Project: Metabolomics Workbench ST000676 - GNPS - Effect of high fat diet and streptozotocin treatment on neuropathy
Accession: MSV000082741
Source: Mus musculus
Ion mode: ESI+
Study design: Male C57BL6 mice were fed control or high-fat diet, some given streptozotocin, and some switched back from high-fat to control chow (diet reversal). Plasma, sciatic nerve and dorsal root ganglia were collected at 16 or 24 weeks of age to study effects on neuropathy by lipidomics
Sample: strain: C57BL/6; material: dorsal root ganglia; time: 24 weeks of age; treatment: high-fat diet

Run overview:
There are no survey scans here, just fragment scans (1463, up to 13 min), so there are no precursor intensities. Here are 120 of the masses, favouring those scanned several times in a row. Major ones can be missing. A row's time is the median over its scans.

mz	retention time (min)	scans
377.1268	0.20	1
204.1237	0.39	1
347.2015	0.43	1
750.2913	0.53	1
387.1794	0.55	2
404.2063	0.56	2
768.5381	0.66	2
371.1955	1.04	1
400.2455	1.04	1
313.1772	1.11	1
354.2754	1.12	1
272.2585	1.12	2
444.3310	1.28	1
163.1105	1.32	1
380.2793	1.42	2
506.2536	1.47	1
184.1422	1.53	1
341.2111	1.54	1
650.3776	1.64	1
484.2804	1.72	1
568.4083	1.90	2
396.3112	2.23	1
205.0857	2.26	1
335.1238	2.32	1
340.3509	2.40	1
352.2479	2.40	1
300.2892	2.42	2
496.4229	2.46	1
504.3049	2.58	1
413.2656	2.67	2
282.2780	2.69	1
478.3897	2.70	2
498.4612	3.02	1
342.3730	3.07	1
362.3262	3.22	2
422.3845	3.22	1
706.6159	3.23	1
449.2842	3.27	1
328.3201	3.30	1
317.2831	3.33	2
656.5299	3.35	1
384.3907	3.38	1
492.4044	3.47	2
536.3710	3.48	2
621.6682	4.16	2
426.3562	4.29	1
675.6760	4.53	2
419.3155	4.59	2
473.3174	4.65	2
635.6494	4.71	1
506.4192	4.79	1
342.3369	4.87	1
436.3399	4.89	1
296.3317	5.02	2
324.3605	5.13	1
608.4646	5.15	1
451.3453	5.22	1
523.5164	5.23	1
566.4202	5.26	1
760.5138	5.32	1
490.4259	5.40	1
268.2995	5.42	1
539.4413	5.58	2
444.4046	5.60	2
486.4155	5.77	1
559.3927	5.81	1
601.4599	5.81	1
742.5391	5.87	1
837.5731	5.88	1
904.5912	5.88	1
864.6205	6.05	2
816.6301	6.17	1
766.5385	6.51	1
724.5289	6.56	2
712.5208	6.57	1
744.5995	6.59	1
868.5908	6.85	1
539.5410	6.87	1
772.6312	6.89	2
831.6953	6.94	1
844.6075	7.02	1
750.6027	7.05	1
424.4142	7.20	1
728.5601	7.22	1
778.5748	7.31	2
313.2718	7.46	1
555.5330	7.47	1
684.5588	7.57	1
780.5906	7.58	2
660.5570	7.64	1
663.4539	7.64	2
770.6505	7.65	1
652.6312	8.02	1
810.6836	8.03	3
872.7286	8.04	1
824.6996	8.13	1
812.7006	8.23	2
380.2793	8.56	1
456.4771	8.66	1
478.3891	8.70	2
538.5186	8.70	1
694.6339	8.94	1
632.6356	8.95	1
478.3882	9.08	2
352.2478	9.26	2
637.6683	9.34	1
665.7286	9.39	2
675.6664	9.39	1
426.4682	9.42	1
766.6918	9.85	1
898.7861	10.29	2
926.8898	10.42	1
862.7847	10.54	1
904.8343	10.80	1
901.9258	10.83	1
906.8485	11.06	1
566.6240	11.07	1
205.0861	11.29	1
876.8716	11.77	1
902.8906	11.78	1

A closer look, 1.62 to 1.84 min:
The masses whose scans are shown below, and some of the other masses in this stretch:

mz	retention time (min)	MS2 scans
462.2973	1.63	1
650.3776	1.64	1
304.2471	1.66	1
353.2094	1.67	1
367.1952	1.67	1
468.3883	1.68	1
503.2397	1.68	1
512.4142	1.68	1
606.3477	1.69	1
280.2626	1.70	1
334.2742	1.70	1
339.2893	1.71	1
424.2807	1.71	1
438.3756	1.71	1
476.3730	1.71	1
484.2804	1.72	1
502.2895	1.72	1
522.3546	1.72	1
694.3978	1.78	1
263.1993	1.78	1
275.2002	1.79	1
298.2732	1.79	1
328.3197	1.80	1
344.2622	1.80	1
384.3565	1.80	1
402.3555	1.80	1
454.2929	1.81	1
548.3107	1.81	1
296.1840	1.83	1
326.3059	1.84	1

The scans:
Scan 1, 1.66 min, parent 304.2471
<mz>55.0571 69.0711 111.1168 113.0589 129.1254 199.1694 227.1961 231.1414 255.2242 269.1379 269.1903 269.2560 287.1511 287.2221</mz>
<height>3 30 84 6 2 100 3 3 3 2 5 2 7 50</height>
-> Ranked ion formulas (unconfirmed): C16H34NO4+, score 0.75. If right, neutral C16H30O4, [M+NH4]+. Under C16H34NO4+: assigned ions: 287.2221 C16H31O4+, 199.1694 C12H23O2+, 113.0589 C6H9O2+, 111.1168 C8H15+. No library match.

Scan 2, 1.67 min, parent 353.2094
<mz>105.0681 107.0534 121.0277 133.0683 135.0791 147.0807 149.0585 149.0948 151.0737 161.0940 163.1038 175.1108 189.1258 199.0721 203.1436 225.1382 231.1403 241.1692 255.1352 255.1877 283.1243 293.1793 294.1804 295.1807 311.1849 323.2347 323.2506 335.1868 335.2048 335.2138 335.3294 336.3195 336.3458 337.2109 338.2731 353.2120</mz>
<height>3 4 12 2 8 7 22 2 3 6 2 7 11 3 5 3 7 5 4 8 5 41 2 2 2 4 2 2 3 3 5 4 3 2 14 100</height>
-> Tentative composition C23H29O3+. A better scan would help confirm this.

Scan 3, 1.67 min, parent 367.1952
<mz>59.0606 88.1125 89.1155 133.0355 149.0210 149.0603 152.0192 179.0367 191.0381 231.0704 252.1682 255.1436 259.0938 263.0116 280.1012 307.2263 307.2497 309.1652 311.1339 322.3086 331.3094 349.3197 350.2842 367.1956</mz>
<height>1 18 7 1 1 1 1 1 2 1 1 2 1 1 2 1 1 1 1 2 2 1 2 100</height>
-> Low-mass fragments fit 88.1125 C5H14N+, 59.0606 C2H7N2+. No confident formula. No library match.

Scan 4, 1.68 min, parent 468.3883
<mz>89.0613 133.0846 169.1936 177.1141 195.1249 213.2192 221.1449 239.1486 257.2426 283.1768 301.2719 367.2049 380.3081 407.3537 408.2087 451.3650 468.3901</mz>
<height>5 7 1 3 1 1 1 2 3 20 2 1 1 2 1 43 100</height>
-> Tentative composition C24H54NO7+. A better scan would help confirm this.
Structure candidates for C24H50O7 [M+NH4]+, most likely first:
- 37% Hexaethylene glycol monododecyl ether, CCCCCCCCCCCCOCCOCCOCCOCCOCCOCCO
- 63% other
Annotated peaks:
- 468.3901 precursor
- 451.3650 C24H51O7+ (loss of NH3)
- 283.1768 C12H27O7+
- 239.1486 C10H23O6+

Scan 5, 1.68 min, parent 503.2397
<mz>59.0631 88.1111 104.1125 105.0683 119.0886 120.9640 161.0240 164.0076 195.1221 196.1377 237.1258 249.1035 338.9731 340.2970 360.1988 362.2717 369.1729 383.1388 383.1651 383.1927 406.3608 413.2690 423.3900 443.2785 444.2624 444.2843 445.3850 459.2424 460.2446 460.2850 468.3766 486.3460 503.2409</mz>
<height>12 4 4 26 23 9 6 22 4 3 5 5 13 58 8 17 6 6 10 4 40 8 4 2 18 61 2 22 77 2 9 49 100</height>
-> Tentative composition C22H41NaO9P+. This ion alone may not settle the call.

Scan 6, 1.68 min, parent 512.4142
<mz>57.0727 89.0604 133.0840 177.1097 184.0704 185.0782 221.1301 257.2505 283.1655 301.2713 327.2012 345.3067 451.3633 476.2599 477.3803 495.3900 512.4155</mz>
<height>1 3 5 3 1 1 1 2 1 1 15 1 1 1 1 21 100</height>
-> Tentative composition C26H58NO8+. A better scan would help confirm this.
Structure candidates for C26H54O8 [M+NH4]+, most likely first:
- 11% Dodecylheptaglycol, CCCCCCCCCCCCOCCOCCOCCOCCOCCOCCOCCO
- 3% CCCCCCCCCCC(C)OCCOCCOCCOCCOCCOCCOCCO (in silico)
- 86% other
Annotated peaks:
- 512.4155 precursor
- 495.3900 C26H55O8+ (loss of NH3)
- 451.3633 C24H51O7+ (loss of C2H7NO)
- 327.2012 C14H31O8+
- 89.0604 C4H9O2+

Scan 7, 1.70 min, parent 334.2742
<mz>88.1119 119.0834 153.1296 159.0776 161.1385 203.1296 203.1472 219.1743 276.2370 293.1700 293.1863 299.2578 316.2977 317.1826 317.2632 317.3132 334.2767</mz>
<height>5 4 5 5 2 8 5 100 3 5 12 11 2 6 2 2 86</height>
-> Low-mass fragments fit 88.1119 C5H14N+. Ranked ion formulas (unconfirmed): C21H36NO2+, score 0.38. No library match.

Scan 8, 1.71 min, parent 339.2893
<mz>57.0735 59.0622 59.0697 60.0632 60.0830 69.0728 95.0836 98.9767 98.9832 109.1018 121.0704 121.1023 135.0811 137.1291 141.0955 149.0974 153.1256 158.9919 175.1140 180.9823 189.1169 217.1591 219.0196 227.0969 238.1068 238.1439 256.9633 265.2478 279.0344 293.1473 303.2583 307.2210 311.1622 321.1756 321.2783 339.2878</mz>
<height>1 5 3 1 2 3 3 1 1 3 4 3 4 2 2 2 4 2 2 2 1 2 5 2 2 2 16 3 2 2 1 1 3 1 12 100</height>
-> Tentative composition C21H39O3+.

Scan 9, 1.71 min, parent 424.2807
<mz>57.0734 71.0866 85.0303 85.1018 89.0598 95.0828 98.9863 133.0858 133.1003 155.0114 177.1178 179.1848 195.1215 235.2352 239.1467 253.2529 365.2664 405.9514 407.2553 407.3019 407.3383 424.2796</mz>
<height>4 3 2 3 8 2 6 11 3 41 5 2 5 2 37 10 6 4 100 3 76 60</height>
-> Neutral losses: NH3 to 407.2553. Low-mass fragments fit 89.0598 C4H9O2+. No confident formula. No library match.

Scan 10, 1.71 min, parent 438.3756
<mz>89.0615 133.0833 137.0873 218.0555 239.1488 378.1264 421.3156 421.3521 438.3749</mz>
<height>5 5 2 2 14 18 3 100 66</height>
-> Ranked ion formulas (unconfirmed): C27H52NOS+, score 0.09. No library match.

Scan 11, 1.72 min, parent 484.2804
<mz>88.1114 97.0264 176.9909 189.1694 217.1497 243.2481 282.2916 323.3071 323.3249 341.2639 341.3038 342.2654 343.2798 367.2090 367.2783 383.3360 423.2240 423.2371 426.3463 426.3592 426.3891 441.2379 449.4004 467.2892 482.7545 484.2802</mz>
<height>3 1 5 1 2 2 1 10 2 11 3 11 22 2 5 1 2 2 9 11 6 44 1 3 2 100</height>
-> Ion formula C23H44NNaO6P+; adduct and structure open. A better scan would help confirm this.

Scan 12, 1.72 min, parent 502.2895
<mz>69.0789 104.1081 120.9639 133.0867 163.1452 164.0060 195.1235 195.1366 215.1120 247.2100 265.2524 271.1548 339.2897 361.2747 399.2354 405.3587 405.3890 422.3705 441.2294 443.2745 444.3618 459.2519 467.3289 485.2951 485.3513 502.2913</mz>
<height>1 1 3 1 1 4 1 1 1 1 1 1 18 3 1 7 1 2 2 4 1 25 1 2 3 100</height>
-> Tentative composition C23H46NNaO7P+. A better scan would help confirm this.

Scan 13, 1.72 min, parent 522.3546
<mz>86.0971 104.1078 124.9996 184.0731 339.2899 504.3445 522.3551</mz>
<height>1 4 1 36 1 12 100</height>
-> Fragments are those of a lysophosphatidylcholine. Mass fits LPC 18:1, C26H52NO7P, as [M+H]+. Double-bond position and branching are not determined.
Annotated peaks:
- 522.3551 precursor
- 504.3445 C26H51NO6P+ (loss of H2O)
- 184.0731 C5H15NO4P+
- 124.9996 C2H6O4P+
- 104.1078 C5H14NO+

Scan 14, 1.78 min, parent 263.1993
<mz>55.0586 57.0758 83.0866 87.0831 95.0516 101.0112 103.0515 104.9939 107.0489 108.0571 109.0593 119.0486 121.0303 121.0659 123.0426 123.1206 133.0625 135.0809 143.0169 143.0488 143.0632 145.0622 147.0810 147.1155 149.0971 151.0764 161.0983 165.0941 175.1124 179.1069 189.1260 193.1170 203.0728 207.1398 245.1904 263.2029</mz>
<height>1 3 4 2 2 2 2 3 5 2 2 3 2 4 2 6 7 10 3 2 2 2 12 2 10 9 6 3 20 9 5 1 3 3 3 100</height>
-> Ranked ion formulas (unconfirmed): C17H27O2+, score 0.68. Under C17H27O2+: assigned ions: 245.1904 C17H25O+, 179.1069 C11H15O2+, 175.1124 C12H15O+, 149.0971 C10H13O+, 147.0810 C10H11O+, 135.0809 C9H11O+, 119.0486 C8H7O+, 107.0489 C7H7O+. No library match.

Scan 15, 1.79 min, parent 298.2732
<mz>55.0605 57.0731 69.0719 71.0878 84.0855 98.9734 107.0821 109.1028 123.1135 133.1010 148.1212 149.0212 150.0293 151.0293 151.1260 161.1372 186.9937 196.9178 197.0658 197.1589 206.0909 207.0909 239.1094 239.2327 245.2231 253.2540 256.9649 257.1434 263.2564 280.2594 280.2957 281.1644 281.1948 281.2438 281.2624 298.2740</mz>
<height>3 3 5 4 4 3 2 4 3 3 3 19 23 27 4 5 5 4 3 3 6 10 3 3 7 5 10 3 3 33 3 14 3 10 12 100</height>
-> Tentative composition C18H36NO2+.

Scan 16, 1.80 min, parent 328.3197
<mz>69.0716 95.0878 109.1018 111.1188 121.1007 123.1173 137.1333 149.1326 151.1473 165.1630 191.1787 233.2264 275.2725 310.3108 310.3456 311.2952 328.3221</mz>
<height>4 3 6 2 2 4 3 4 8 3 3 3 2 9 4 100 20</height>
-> Ion formula C20H42NO2+; adduct and structure open.
Annotated peaks:
- 328.3221 precursor
- 311.2952 C20H39O2+ (loss of NH3)
- 310.3108 C20H40NO+ (loss of H2O)
- 151.1473 C11H19+
- 123.1173 C9H15+
- 109.1018 C8H13+

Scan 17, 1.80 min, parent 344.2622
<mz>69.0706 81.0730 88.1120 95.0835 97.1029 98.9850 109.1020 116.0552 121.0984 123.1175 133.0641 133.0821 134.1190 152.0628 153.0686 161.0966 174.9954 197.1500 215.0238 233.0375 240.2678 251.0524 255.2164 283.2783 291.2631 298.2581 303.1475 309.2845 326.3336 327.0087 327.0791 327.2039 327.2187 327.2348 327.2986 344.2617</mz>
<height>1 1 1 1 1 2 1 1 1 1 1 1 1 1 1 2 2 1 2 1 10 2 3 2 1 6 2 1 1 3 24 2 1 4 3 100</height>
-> Likely formula C19H37NO2S ([M+H]+, ion C19H38NO2S+).

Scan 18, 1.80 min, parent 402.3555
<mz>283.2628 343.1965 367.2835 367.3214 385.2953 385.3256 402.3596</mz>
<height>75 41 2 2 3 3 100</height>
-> Tentative composition C23H48NO4+. A better scan would help confirm this.
Annotated peaks:
- 402.3596 precursor
- 283.2628 C18H35O2+

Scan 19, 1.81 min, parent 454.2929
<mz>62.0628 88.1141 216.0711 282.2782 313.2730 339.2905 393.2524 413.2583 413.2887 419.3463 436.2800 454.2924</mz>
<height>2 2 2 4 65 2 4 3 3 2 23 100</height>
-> Lipid: LPE 16:0 (C21H44NO7P, [M+H]+). Branching and the place of the chain on the backbone are not determined.
Annotated peaks:
- 454.2924 precursor
- 436.2800 C21H43NO6P+ (loss of H2O)
- 313.2730 C19H37O3+
- 282.2782 C18H36NO+

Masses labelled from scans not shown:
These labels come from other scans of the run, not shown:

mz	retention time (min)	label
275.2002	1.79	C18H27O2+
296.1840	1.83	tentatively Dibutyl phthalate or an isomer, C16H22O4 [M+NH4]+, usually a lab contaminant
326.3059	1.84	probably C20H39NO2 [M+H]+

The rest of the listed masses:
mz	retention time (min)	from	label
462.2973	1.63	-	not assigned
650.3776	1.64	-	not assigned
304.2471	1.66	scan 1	not assigned
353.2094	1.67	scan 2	tentatively C23H29O3+
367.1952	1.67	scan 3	not assigned
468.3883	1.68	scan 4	tentatively C24H54NO7+
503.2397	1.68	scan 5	tentatively C22H41NaO9P+
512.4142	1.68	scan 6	tentatively C26H58NO8+
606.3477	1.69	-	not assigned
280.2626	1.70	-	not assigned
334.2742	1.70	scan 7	not assigned
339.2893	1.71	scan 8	tentatively C21H39O3+
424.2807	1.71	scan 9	not assigned
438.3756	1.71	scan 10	not assigned
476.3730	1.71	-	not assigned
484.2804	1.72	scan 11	probably C23H44NNaO6P+
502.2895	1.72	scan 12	tentatively C23H46NNaO7P+
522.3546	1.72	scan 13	LPC 18:1, C26H52NO7P [M+H]+
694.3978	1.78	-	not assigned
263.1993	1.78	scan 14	not assigned
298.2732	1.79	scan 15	tentatively C18H36NO2+
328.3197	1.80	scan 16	C20H42NO2+
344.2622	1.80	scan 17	probably C19H37NO2S [M+H]+
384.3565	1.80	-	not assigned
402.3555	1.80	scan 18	tentatively C23H48NO4+
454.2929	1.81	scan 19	LPE 16:0, C21H44NO7P [M+H]+
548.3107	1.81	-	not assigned